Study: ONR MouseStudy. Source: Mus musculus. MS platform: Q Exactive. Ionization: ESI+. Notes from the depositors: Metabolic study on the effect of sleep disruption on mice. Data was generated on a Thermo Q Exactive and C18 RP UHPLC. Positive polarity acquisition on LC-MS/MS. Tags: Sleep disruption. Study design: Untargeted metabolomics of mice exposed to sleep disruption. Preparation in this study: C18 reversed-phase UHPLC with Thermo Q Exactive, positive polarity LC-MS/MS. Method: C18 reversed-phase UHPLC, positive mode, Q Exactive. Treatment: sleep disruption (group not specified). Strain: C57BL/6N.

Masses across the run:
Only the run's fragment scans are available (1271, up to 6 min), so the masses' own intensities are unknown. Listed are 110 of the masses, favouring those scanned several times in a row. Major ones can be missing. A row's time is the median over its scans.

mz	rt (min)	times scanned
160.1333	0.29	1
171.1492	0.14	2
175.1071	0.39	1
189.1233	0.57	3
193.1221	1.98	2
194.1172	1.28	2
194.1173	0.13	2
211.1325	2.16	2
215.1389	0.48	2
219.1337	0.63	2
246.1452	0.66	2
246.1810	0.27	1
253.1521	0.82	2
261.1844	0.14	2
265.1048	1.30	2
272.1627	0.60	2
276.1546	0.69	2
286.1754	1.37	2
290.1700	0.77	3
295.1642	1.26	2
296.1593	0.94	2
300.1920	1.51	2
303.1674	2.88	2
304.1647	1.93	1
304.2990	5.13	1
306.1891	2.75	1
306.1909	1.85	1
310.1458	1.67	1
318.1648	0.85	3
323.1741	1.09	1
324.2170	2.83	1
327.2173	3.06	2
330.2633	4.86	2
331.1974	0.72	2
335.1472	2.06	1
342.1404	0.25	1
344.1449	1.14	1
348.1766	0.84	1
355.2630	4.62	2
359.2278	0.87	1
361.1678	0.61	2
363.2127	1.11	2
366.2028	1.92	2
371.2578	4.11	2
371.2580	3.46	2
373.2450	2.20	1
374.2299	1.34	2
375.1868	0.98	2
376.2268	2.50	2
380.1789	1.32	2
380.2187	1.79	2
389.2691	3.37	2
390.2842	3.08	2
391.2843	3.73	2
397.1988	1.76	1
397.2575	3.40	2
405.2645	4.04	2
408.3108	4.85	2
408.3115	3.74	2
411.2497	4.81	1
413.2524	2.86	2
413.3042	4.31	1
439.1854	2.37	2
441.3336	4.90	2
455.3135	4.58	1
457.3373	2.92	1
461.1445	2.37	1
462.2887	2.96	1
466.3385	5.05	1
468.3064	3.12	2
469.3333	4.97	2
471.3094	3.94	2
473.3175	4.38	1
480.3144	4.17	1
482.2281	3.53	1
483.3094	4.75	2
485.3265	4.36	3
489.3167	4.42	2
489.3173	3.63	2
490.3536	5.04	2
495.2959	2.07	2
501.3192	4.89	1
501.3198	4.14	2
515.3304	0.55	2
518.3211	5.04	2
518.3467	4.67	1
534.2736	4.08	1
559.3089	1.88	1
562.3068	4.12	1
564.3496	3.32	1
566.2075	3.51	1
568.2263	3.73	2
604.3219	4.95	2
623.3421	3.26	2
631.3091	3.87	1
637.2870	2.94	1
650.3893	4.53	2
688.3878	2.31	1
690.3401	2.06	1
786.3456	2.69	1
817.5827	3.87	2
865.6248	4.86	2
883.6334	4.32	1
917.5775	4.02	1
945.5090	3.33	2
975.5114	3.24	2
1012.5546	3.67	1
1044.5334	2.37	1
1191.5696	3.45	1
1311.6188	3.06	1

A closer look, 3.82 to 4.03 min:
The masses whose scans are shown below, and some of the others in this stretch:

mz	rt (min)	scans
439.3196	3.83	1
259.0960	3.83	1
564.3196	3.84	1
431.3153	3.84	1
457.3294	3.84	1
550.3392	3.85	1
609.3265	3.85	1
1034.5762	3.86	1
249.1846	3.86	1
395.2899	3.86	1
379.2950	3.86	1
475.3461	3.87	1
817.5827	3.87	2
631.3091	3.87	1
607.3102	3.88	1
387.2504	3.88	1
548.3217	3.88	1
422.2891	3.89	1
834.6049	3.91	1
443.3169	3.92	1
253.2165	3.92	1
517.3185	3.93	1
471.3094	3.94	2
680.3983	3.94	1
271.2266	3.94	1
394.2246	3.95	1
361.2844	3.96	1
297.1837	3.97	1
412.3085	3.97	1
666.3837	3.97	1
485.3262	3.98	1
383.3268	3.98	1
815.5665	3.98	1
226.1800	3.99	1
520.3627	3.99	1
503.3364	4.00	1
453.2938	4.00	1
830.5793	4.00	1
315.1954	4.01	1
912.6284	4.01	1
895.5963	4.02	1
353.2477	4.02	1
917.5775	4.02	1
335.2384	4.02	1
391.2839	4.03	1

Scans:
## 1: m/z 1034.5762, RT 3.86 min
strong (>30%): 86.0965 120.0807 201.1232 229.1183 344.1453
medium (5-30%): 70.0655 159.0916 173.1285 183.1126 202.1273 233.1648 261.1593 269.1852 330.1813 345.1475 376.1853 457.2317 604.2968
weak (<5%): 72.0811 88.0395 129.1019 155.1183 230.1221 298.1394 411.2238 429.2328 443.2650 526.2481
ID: Tentative composition C49H80N9O15+.
Peaks:
m/z 330.1813 C18H24N3O3+
m/z 269.1852 C14H25N2O3+
m/z 261.1593 C15H21N2O2+
m/z 233.1648 C14H21N2O+
m/z 201.1232 C9H17N2O3+
m/z 183.1126 C9H15N2O2+
m/z 173.1285 C8H17N2O2+
m/z 159.0916 C10H11N2+
m/z 155.1183 C8H15N2O+
m/z 120.0807 C8H10N+
m/z 88.0395 C3H6NO2+
m/z 86.0965 C5H12N+
m/z 72.0811 C4H10N+
m/z 70.0655 C4H8N+

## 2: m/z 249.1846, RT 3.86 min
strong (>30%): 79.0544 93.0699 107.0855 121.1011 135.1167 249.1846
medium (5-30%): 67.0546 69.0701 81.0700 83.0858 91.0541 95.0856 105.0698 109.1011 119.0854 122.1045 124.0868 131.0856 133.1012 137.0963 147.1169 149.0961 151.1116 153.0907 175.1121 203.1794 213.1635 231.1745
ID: Ion formula C16H25O2+; adduct and structure open.
Peaks:
m/z 249.1846 C16H25O2+ (precursor)
m/z 231.1745 C16H23O+ loss of H2O
m/z 213.1635 C16H21+ loss of 2 H2O
m/z 203.1794 C15H23+ loss of CH2O2
m/z 175.1121 C12H15O+ loss of C4H10O
m/z 153.0907 C9H13O2+ loss of C7H12
m/z 151.1116 C10H15O+ loss of C6H10O
m/z 149.0961 C10H13O+ loss of C6H12O
m/z 147.1169 C11H15+ loss of C5H10O2
m/z 137.0963 C9H13O+ loss of C7H12O
m/z 135.1167 C10H15+ loss of C6H10O2
m/z 133.1012 C10H13+ loss of C6H12O2
m/z 131.0856 C10H11+ loss of C6H14O2
m/z 119.0854 C9H11+ loss of C7H14O2
m/z 109.1011 C8H13+ loss of C8H12O2
m/z 107.0855 C8H11+ loss of C8H14O2
m/z 105.0698 C8H9+ loss of C8H16O2
m/z 95.0856 C7H11+ loss of C9H14O2
m/z 93.0699 C7H9+ loss of C9H16O2
m/z 91.0541 C7H7+ loss of C9H18O2
m/z 83.0858 C6H11+ loss of C10H14O2
m/z 81.0700 C6H9+ loss of C10H16O2
m/z 79.0544 C6H7+ loss of C10H18O2
m/z 69.0701 C5H9+ loss of C11H16O2
m/z 67.0546 C5H7+ loss of C11H18O2

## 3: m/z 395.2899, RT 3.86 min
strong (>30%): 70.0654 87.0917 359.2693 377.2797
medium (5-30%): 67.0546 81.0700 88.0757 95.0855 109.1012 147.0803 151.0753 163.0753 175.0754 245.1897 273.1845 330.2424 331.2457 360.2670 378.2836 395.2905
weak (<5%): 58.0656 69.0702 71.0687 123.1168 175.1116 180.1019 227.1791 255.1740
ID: Ion C22H39N2O4+, likely [M+H]+ of C22H38N2O4; structure open.
Peaks:
m/z 395.2905 C22H39N2O4+ (precursor)
m/z 377.2797 C22H37N2O3+ loss of H2O
m/z 359.2693 C22H35N2O2+ loss of 2 H2O
m/z 330.2424 C21H32NO2+
m/z 245.1897 C17H25O+ loss of C5H14N2O3
m/z 175.1116 C12H15O+
m/z 175.0754 C11H11O2+
m/z 163.0753 C10H11O2+
m/z 151.0753 C9H11O2+
m/z 147.0803 C10H11O+
m/z 123.1168 C9H15+
m/z 109.1012 C8H13+
m/z 95.0855 C7H11+
m/z 88.0757 C4H10NO+
m/z 87.0917 C4H11N2+
m/z 81.0700 C6H9+
m/z 70.0654 C4H8N+
m/z 69.0702 C5H9+
m/z 67.0546 C5H7+

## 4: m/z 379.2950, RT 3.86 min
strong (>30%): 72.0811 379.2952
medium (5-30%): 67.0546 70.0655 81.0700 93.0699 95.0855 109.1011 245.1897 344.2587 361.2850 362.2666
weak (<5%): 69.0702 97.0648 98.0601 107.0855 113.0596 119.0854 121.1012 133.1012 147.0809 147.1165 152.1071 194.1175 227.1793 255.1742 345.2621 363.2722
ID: Ion formula C22H39N2O3+; adduct and structure open.
Peaks:
m/z 379.2952 C22H39N2O3+ (precursor)
m/z 361.2850 C22H37N2O2+ loss of H2O
m/z 344.2587 C22H34NO2+ loss of H2O + NH3
m/z 245.1897 C17H25O+ loss of C5H14N2O2
m/z 194.1175 C11H16NO2+ loss of C11H23NO
m/z 152.1071 C9H14NO+
m/z 147.1165 C11H15+
m/z 147.0809 C10H11O+
m/z 133.1012 C10H13+
m/z 119.0854 C9H11+
m/z 113.0596 C6H9O2+
m/z 109.1011 C8H13+
m/z 107.0855 C8H11+
m/z 98.0601 C5H8NO+
m/z 97.0648 C6H9O+
m/z 95.0855 C7H11+
m/z 93.0699 C7H9+
m/z 81.0700 C6H9+
m/z 72.0811 C4H10N+
m/z 70.0655 C4H8N+
m/z 69.0702 C5H9+
m/z 67.0546 C5H7+

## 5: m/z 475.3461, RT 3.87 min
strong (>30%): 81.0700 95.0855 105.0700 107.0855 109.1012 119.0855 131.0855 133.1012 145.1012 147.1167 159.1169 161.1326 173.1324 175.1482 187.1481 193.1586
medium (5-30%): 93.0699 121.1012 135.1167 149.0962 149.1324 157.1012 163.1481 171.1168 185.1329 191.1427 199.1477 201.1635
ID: By mass alone: 173.1324 C13H17+, 171.1168 C13H15+, 163.1481 C12H19+, 161.1326 C12H17+, 159.1169 C12H15+, 157.1012 C12H13+, 149.1324 C11H17+, 149.0962 C10H13O+, 147.1167 C11H15+, 145.1012 C11H13+, 135.1167 C10H15+, 133.1012 C10H13+, 131.0855 C10H11+, 119.0855 C9H11+, 109.1012 C8H13+, 107.0855 C8H11+, 105.0700 C8H9+, 95.0855 C7H11+, 93.0699 C7H9+, 81.0700 C6H9+. Candidate ion formulas, none certain: C26H51O5S+ 0.09.

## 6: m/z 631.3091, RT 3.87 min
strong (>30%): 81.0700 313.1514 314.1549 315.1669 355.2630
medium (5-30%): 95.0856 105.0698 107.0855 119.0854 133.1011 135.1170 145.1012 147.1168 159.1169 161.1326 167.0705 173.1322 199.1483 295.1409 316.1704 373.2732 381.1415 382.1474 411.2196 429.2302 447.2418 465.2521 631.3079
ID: Ion C33H44N4NaO7+, likely [M+Na]+ of C33H44N4O7; structure open. Likely class: Tetrapyrroles and derivatives. Another ion of the same compound would help confirm this.
Peaks:
m/z 631.3079 C33H44N4NaO7+ (precursor)
m/z 355.2630 C24H35O2+
m/z 199.1483 C15H19+
m/z 173.1322 C13H17+
m/z 167.0705 C9H11O3+
m/z 161.1326 C12H17+
m/z 159.1169 C12H15+
m/z 147.1168 C11H15+
m/z 145.1012 C11H13+
m/z 135.1170 C10H15+
m/z 133.1011 C10H13+
m/z 119.0854 C9H11+
m/z 107.0855 C8H11+
m/z 105.0698 C8H9+
m/z 95.0856 C7H11+
m/z 81.0700 C6H9+

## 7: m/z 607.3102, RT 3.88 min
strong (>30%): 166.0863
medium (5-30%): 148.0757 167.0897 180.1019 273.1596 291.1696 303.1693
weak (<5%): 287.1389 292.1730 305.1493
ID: Tentative composition C33H43N4O7+. Likely class: Tetrapyrroles and derivatives.
Peaks:
m/z 303.1693 C17H23N2O3+
m/z 291.1696 C16H23N2O3+
m/z 273.1596 C16H21N2O2+
m/z 180.1019 C10H14NO2+
m/z 166.0863 C9H12NO2+
m/z 148.0757 C9H10NO+

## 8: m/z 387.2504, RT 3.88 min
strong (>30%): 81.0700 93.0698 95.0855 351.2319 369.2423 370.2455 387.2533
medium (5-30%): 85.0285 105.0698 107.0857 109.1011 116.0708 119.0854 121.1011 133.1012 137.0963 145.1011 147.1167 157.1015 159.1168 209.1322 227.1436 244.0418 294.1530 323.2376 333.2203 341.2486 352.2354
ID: Tentative composition C24H35O4+.
Peaks:
m/z 387.2533 C24H35O4+ (precursor)
m/z 369.2423 C24H33O3+ loss of H2O
m/z 351.2319 C24H31O2+ loss of 2 H2O
m/z 341.2486 C23H33O2+ loss of CH2O2
m/z 333.2203 C24H29O+ loss of 3 H2O
m/z 323.2376 C23H31O+ loss of CH2O2 + H2O
m/z 227.1436 C16H19O+ loss of C8H16O3
m/z 209.1322 C16H17+ loss of C8H18O4
m/z 159.1168 C12H15+
m/z 157.1015 C12H13+
m/z 147.1167 C11H15+
m/z 145.1011 C11H13+
m/z 137.0963 C9H13O+
m/z 133.1012 C10H13+
m/z 119.0854 C9H11+
m/z 109.1011 C8H13+
m/z 107.0857 C8H11+
m/z 105.0698 C8H9+
m/z 95.0855 C7H11+
m/z 93.0698 C7H9+
m/z 85.0285 C4H5O2+
m/z 81.0700 C6H9+

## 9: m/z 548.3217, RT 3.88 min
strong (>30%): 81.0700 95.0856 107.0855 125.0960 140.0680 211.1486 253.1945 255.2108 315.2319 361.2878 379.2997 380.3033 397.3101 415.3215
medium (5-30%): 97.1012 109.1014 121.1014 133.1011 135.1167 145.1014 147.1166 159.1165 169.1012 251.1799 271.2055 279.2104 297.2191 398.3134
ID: Tentative composition C27H50NO8S+. Likely class: Steroids and steroid derivatives.
Peaks:
m/z 415.3215 C24H47O3S+ loss of C3H3NO5
m/z 279.2104 C21H27+
m/z 271.2055 C19H27O+
m/z 255.2108 C19H27+
m/z 253.1945 C19H25+
m/z 251.1799 C19H23+
m/z 211.1486 C16H19+
m/z 169.1012 C13H13+
m/z 159.1165 C12H15+
m/z 147.1166 C11H15+
m/z 145.1014 C11H13+
m/z 135.1167 C10H15+
m/z 133.1011 C10H13+
m/z 125.0960 C8H13O+
m/z 109.1014 C8H13+
m/z 107.0855 C8H11+
m/z 97.1012 C7H13+
m/z 95.0856 C7H11+
m/z 81.0700 C6H9+

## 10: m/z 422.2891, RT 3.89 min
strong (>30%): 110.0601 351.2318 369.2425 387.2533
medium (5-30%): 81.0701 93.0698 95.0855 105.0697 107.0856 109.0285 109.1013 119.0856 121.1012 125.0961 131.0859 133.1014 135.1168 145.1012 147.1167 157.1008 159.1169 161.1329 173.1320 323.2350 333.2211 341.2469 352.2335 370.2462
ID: Ion formula C24H40NO5+; adduct and structure open. Likely class: Steroids and steroid derivatives.
Peaks:
m/z 387.2533 C24H35O4+ loss of H2O + NH3
m/z 369.2425 C24H33O3+ loss of 2 H2O + NH3
m/z 351.2318 C24H31O2+
m/z 341.2469 C23H33O2+
m/z 333.2211 C24H29O+
m/z 323.2350 C23H31O+
m/z 173.1320 C13H17+
m/z 161.1329 C12H17+
m/z 159.1169 C12H15+
m/z 157.1008 C12H13+
m/z 147.1167 C11H15+
m/z 145.1012 C11H13+
m/z 135.1168 C10H15+
m/z 133.1014 C10H13+
m/z 131.0859 C10H11+
m/z 125.0961 C8H13O+
m/z 119.0856 C9H11+
m/z 109.1013 C8H13+
m/z 109.0285 C6H5O2+
m/z 107.0856 C8H11+
m/z 105.0697 C8H9+
m/z 95.0855 C7H11+
m/z 93.0698 C7H9+
m/z 81.0701 C6H9+

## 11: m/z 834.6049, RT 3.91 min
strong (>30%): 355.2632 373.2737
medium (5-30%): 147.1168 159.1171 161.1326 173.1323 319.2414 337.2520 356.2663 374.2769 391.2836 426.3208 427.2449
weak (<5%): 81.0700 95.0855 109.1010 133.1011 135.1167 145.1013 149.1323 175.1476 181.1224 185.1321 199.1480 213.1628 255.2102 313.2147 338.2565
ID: Ion formula C48H84NO10+; adduct and structure open.
Peaks:
m/z 426.3208 C24H44NO5+
m/z 391.2836 C24H39O4+
m/z 373.2737 C24H37O3+
m/z 355.2632 C24H35O2+
m/z 337.2520 C24H33O+
m/z 319.2414 C24H31+
m/z 173.1323 C13H17+
m/z 161.1326 C12H17+
m/z 159.1171 C12H15+
m/z 147.1168 C11H15+
m/z 81.0700 C6H9+

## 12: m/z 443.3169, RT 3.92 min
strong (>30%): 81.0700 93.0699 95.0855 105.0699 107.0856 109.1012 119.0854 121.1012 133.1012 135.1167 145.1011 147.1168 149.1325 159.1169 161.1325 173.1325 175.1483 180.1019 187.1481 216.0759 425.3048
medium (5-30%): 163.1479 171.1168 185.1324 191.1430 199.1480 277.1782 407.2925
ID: Ion formula C28H43O4+; adduct and structure open.
Peaks:
m/z 425.3048 C28H41O3+ loss of H2O
m/z 407.2925 C28H39O2+ loss of 2 H2O
m/z 277.1782 C17H25O3+ loss of C11H18O
m/z 199.1480 C15H19+
m/z 191.1430 C13H19O+
m/z 187.1481 C14H19+
m/z 185.1324 C14H17+
m/z 175.1483 C13H19+
m/z 173.1325 C13H17+
m/z 171.1168 C13H15+
m/z 163.1479 C12H19+
m/z 161.1325 C12H17+
m/z 159.1169 C12H15+
m/z 149.1325 C11H17+
m/z 147.1168 C11H15+
m/z 145.1011 C11H13+
m/z 135.1167 C10H15+
m/z 133.1012 C10H13+
m/z 119.0854 C9H11+
m/z 109.1012 C8H13+
m/z 107.0856 C8H11+
m/z 105.0699 C8H9+
m/z 95.0855 C7H11+
m/z 93.0699 C7H9+
m/z 81.0700 C6H9+

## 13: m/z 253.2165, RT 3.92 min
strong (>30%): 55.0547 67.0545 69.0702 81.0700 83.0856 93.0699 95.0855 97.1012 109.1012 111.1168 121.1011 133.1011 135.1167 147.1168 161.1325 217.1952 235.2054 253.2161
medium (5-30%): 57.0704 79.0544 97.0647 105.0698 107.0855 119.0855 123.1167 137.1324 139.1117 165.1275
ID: Ion formula C16H29O2+; adduct and structure open. Likely class: Fatty Acyls.
Peaks:
m/z 253.2161 C16H29O2+ (precursor)
m/z 235.2054 C16H27O+ loss of H2O
m/z 217.1952 C16H25+ loss of 2 H2O
m/z 165.1275 C11H17O+ loss of C5H12O
m/z 139.1117 C9H15O+ loss of C7H14O
m/z 137.1324 C10H17+ loss of C6H12O2
m/z 135.1167 C10H15+ loss of C6H14O2
m/z 133.1011 C10H13+
m/z 123.1167 C9H15+ loss of C7H14O2
m/z 119.0855 C9H11+
m/z 111.1168 C8H15+ loss of C8H14O2
m/z 109.1012 C8H13+ loss of C8H16O2
m/z 107.0855 C8H11+ loss of C8H18O2
m/z 105.0698 C8H9+
m/z 97.1012 C7H13+ loss of C9H16O2
m/z 97.0647 C6H9O+ loss of C10H20O
m/z 95.0855 C7H11+ loss of C9H18O2
m/z 93.0699 C7H9+ loss of C9H20O2
m/z 83.0856 C6H11+ loss of C10H18O2
m/z 81.0700 C6H9+ loss of C10H20O2
m/z 79.0544 C6H7+ loss of C10H22O2
m/z 69.0702 C5H9+ loss of C11H20O2
m/z 67.0545 C5H7+ loss of C11H22O2
m/z 57.0704 C4H9+ loss of C12H20O2
m/z 55.0547 C4H7+ loss of C12H22O2

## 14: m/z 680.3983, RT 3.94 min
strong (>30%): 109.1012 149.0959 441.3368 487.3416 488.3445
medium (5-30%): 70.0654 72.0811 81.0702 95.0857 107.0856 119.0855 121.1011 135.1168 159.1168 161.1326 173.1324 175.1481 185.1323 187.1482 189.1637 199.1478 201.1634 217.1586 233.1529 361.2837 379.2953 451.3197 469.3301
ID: Ion formula C36H58NO11+; adduct and structure open.
Peaks:
m/z 487.3416 C30H47O5+ loss of C6H11NO6
m/z 469.3301 C30H45O4+
m/z 451.3197 C30H43O3+
m/z 441.3368 C29H45O3+
m/z 233.1529 C15H21O2+
m/z 217.1586 C15H21O+
m/z 201.1634 C15H21+
m/z 199.1478 C15H19+
m/z 189.1637 C14H21+
m/z 187.1482 C14H19+
m/z 185.1323 C14H17+
m/z 175.1481 C13H19+
m/z 173.1324 C13H17+
m/z 161.1326 C12H17+
m/z 159.1168 C12H15+
m/z 149.0959 C10H13O+
m/z 135.1168 C10H15+
m/z 119.0855 C9H11+
m/z 109.1012 C8H13+
m/z 107.0856 C8H11+
m/z 95.0857 C7H11+
m/z 81.0702 C6H9+

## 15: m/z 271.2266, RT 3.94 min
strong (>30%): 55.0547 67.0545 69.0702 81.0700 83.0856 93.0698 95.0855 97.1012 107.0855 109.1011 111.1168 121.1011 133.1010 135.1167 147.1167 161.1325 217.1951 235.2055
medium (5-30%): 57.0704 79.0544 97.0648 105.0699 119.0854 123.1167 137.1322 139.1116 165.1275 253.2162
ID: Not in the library, but it fragments like 16-hydroxypalmitic acid (O=C(O)CCCCCCCCCCCCCCCO) offset by -2.0157 = -H2. Formula C16H30O3, [M+H]+. Reads as two fewer hydrogens (one more ring or double bond). The link is tentative.
Peaks:
m/z 253.2162 C16H29O2+ loss of H2O
m/z 235.2055 C16H27O+ loss of 2 H2O
m/z 217.1951 C16H25+ loss of 3 H2O
m/z 147.1167 C11H15+
m/z 139.1116 C9H15O+ loss of C7H16O2
m/z 137.1322 C10H17+ loss of C6H14O3
m/z 135.1167 C10H15+
m/z 133.1010 C10H13+
m/z 123.1167 C9H15+ loss of C7H16O3
m/z 119.0854 C9H11+
m/z 111.1168 C8H15+ loss of C8H16O3
m/z 109.1011 C8H13+ loss of C8H18O3
m/z 107.0855 C8H11+
m/z 105.0699 C8H9+
m/z 97.1012 C7H13+ loss of C9H18O3
m/z 97.0648 C6H9O+ loss of C10H22O2
m/z 95.0855 C7H11+ loss of C9H20O3
m/z 93.0698 C7H9+
m/z 83.0856 C6H11+ loss of C10H20O3
m/z 81.0700 C6H9+ loss of C10H22O3
m/z 79.0544 C6H7+
m/z 69.0702 C5H9+
m/z 67.0545 C5H7+
m/z 57.0704 C4H9+
m/z 55.0547 C4H7+

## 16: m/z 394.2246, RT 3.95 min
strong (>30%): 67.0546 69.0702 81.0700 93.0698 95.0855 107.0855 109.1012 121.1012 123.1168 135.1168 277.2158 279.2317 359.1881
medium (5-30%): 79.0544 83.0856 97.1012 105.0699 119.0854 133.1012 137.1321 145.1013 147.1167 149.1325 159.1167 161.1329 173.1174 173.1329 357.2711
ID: Ion C18H36NO6S+, likely [M+NH4]+ of C18H32O6S; structure open. Likely class: Fatty Acyls.
Peaks:
m/z 359.1881 C18H31O5S+ loss of H2O + NH3
m/z 173.1329 C13H17+
m/z 173.1174 C9H17O3+
m/z 161.1329 C12H17+
m/z 159.1167 C12H15+
m/z 149.1325 C11H17+
m/z 147.1167 C11H15+
m/z 145.1013 C11H13+
m/z 137.1321 C10H17+
m/z 135.1168 C10H15+
m/z 133.1012 C10H13+
m/z 123.1168 C9H15+
m/z 119.0854 C9H11+
m/z 109.1012 C8H13+
m/z 107.0855 C8H11+
m/z 105.0699 C8H9+
m/z 97.1012 C7H13+
m/z 95.0855 C7H11+
m/z 93.0698 C7H9+
m/z 83.0856 C6H11+
m/z 81.0700 C6H9+
m/z 79.0544 C6H7+
m/z 69.0702 C5H9+
m/z 67.0546 C5H7+

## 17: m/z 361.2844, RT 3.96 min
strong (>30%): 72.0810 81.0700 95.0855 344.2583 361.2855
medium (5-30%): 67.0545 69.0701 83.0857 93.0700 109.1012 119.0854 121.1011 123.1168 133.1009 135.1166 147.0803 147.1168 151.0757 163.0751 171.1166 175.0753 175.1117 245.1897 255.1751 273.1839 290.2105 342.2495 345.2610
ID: Tentative composition C22H37N2O2+.
Peaks:
m/z 361.2855 C22H37N2O2+ (precursor)
m/z 344.2583 C22H34NO2+ loss of NH3
m/z 290.2105 C18H28NO2+ loss of C4H9N
m/z 273.1839 C18H25O2+ loss of C4H12N2
m/z 245.1897 C17H25O+ loss of C5H12N2O
m/z 175.1117 C12H15O+ loss of C10H22N2O
m/z 175.0753 C11H11O2+ loss of C11H26N2
m/z 171.1166 C13H15+ loss of C9H22N2O2
m/z 163.0751 C10H11O2+ loss of C12H26N2
m/z 151.0757 C9H11O2+
m/z 147.1168 C11H15+
m/z 147.0803 C10H11O+
m/z 135.1166 C10H15+
m/z 133.1009 C10H13+
m/z 123.1168 C9H15+
m/z 119.0854 C9H11+
m/z 109.1012 C8H13+
m/z 95.0855 C7H11+
m/z 93.0700 C7H9+
m/z 83.0857 C6H11+
m/z 81.0700 C6H9+
m/z 72.0810 C4H10N+
m/z 69.0701 C5H9+
m/z 67.0545 C5H7+

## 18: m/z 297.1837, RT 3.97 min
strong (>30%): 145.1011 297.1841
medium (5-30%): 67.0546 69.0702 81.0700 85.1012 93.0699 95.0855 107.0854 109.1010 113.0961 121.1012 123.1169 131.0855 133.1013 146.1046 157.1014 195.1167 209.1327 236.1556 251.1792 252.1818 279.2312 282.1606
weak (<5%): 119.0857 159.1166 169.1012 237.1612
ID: Ion formula C20H25O2+; adduct and structure open. Likely class: Prenol lipids.
Peaks:
m/z 297.1841 C20H25O2+ (precursor)
m/z 282.1606 C19H22O2+•
m/z 251.1792 C19H23+ loss of CH2O2
m/z 236.1556 C18H20+•
m/z 209.1327 C16H17+ loss of C4H8O2
m/z 195.1167 C15H15+ loss of C5H10O2
m/z 169.1012 C13H13+ loss of C7H12O2
m/z 159.1166 C12H15+ loss of C8H10O2
m/z 157.1014 C12H13+ loss of C8H12O2
m/z 145.1011 C11H13+ loss of C9H12O2
m/z 133.1013 C10H13+ loss of C10H12O2
m/z 131.0855 C10H11+ loss of C10H14O2
m/z 123.1169 C9H15+ loss of C11H10O2
m/z 119.0857 C9H11+ loss of C11H14O2
m/z 113.0961 C7H13O+ loss of C13H12O
m/z 109.1010 C8H13+ loss of C12H12O2
m/z 107.0854 C8H11+ loss of C12H14O2
m/z 95.0855 C7H11+
m/z 93.0699 C7H9+
m/z 85.1012 C6H13+
m/z 81.0700 C6H9+
m/z 69.0702 C5H9+
m/z 67.0546 C5H7+

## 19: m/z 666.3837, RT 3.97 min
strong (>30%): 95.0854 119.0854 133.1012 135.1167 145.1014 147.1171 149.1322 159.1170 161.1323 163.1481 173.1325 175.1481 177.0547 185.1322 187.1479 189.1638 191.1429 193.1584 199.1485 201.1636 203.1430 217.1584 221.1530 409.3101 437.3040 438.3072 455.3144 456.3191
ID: Ion formula C35H56NO11+; adduct and structure open.
Peaks:
m/z 455.3144 C29H43O4+
m/z 437.3040 C29H41O3+
m/z 409.3101 C28H41O2+
m/z 221.1530 C14H21O2+
m/z 217.1584 C15H21O+
m/z 203.1430 C14H19O+
m/z 201.1636 C15H21+
m/z 199.1485 C15H19+
m/z 193.1584 C13H21O+
m/z 191.1429 C13H19O+
m/z 189.1638 C14H21+
m/z 187.1479 C14H19+
m/z 185.1322 C14H17+
m/z 177.0547 C10H9O3+
m/z 175.1481 C13H19+
m/z 173.1325 C13H17+
m/z 163.1481 C12H19+
m/z 161.1323 C12H17+
m/z 159.1170 C12H15+
m/z 149.1322 C11H17+
m/z 147.1171 C11H15+
m/z 145.1014 C11H13+
m/z 135.1167 C10H15+
m/z 133.1012 C10H13+
m/z 119.0854 C9H11+
m/z 95.0854 C7H11+

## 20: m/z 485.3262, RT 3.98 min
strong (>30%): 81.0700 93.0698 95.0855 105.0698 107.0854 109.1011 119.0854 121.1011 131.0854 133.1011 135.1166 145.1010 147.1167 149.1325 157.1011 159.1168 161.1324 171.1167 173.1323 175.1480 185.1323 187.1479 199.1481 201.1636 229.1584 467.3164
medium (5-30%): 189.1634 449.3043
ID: Level 3: related to the [M+H]+ ion of 3-O-Acetyl-16alpha-hydroxytrametenolic acid, CC(=O)OC1CCC2(C)C3=C(CCC2C1(C)C)C1(C)CC(O)C(C(CCC=C(C)C)C(=O)O)C1(C)CC3, with -C2H6 (-30.0470 Da). Formula C30H44O5, [M+H]+. The link is tentative.
Peaks:
m/z 201.1636 C15H21+
m/z 199.1481 C15H19+
m/z 189.1634 C14H21+
m/z 187.1479 C14H19+
m/z 185.1323 C14H17+
m/z 175.1480 C13H19+
m/z 173.1323 C13H17+
m/z 171.1167 C13H15+
m/z 161.1324 C12H17+
m/z 159.1168 C12H15+
m/z 157.1011 C12H13+
m/z 149.1325 C11H17+
m/z 147.1167 C11H15+
m/z 145.1010 C11H13+
m/z 135.1166 C10H15+
m/z 133.1011 C10H13+
m/z 131.0854 C10H11+
m/z 119.0854 C9H11+
m/z 109.1011 C8H13+
m/z 107.0854 C8H11+
m/z 105.0698 C8H9+
m/z 95.0855 C7H11+
m/z 93.0698 C7H9+
m/z 81.0700 C6H9+

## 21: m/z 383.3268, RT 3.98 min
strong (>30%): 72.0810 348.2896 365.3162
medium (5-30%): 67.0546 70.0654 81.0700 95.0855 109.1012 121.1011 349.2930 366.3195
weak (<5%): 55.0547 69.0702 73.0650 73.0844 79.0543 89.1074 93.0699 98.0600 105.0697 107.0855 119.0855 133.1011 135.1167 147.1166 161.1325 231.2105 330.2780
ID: Ion C22H43N2O3+, likely [M+H]+ of C22H42N2O3; structure open.
Peaks:
m/z 365.3162 C22H41N2O2+ loss of H2O
m/z 348.2896 C22H38NO2+ loss of H2O + NH3
m/z 133.1011 C10H13+
m/z 109.1012 C8H13+
m/z 98.0600 C5H8NO+
m/z 95.0855 C7H11+
m/z 93.0699 C7H9+
m/z 81.0700 C6H9+
m/z 73.0650 C4H9O+
m/z 72.0810 C4H10N+
m/z 70.0654 C4H8N+
m/z 67.0546 C5H7+

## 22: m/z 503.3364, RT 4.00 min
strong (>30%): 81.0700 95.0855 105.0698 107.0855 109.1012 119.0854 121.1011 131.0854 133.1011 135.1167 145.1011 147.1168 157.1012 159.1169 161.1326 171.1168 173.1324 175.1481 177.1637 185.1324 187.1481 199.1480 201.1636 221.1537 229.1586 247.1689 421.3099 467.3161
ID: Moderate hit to ilexgeninA, CC1CCC2(C(=O)O)CCC3(C)C(=CCC4C5(C)CCC(O)C(C)(C(=O)O)C5CCC43C)C2C1(C)O; C30H46O6 as [M+H]+. The formula is firmer than the structure. (Prenol lipids).
Peaks:
m/z 467.3161 C30H43O4+ loss of 2 H2O
m/z 421.3099 C29H41O2+
m/z 247.1689 C16H23O2+
m/z 221.1537 C14H21O2+
m/z 201.1636 C15H21+
m/z 199.1480 C15H19+
m/z 187.1481 C14H19+
m/z 185.1324 C14H17+
m/z 177.1637 C13H21+
m/z 175.1481 C13H19+
m/z 173.1324 C13H17+
m/z 171.1168 C13H15+
m/z 161.1326 C12H17+
m/z 159.1169 C12H15+
m/z 157.1012 C12H13+
m/z 147.1168 C11H15+
m/z 145.1011 C11H13+
m/z 135.1167 C10H15+
m/z 133.1011 C10H13+
m/z 131.0854 C10H11+
m/z 119.0854 C9H11+
m/z 109.1012 C8H13+
m/z 107.0855 C8H11+
m/z 105.0698 C8H9+
m/z 95.0855 C7H11+
m/z 81.0700 C6H9+

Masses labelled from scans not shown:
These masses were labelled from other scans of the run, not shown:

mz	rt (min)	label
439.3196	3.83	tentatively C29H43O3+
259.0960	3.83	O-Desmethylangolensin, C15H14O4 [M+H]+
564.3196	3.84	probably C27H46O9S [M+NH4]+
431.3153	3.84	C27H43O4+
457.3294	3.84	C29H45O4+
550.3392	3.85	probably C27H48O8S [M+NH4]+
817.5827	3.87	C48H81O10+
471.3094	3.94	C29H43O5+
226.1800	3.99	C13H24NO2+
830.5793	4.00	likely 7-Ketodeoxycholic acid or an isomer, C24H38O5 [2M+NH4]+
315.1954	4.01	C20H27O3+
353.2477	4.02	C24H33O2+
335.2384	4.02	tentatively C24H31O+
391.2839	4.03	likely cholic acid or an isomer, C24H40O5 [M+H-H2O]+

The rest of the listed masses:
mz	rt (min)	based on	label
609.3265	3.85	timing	probably [M+H]+ of the molecule that gives 631.3091 (C33H44N4O7)
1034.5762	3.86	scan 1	tentatively C49H80N9O15+
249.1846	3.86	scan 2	C16H25O2+
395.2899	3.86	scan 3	probably C22H38N2O4 [M+H]+
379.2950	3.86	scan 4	C22H39N2O3+
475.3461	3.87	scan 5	unassigned
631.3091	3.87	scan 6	probably C33H44N4O7 [M+Na]+
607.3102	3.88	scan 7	tentatively C33H43N4O7+
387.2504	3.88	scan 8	tentatively C24H35O4+
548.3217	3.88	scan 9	tentatively C27H50NO8S+
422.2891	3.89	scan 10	C24H40NO5+
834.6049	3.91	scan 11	C48H84NO10+
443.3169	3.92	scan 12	C28H43O4+
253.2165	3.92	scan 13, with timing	probably [M+H-H2O]+ of the molecule that gives 271.2266 (C16H30O3)
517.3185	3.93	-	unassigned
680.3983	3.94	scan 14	C36H58NO11+
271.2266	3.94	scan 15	probably C16H30O3 [M+H]+
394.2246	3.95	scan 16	probably C18H32O6S [M+NH4]+
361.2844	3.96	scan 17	tentatively C22H37N2O2+
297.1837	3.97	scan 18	C20H25O2+
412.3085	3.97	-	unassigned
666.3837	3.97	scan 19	C35H56NO11+
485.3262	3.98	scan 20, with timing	probably [M+H-H2O]+ of the molecule that gives 503.3364 (tentatively ilexgeninA or an isomer)
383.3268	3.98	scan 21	probably C22H42N2O3 [M+H]+
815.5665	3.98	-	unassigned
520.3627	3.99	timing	probably [M+NH4]+ of the molecule that gives 503.3364 (tentatively ilexgeninA or an isomer)
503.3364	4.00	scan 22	tentatively ilexgeninA or an isomer, C30H46O6 [M+H]+
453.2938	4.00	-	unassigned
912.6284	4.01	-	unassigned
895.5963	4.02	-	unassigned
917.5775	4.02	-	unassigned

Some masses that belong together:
- At 3.87 min, 2 masses probably come from one molecule, C33H44N4O7: 631.3091 [M+Na]+ and 609.3265 [M+H]+.
- At 3.94 min, 2 masses probably come from one molecule, C16H30O3: 271.2266 [M+H]+ and 253.2165 [M+H-H2O]+.
- At 4.00 min, 3 masses probably come from one molecule, tentatively ilexgeninA or an isomer (C30H46O6): 503.3364 [M+H]+, 520.3627 [M+NH4]+ and 485.3262 [M+H-H2O]+.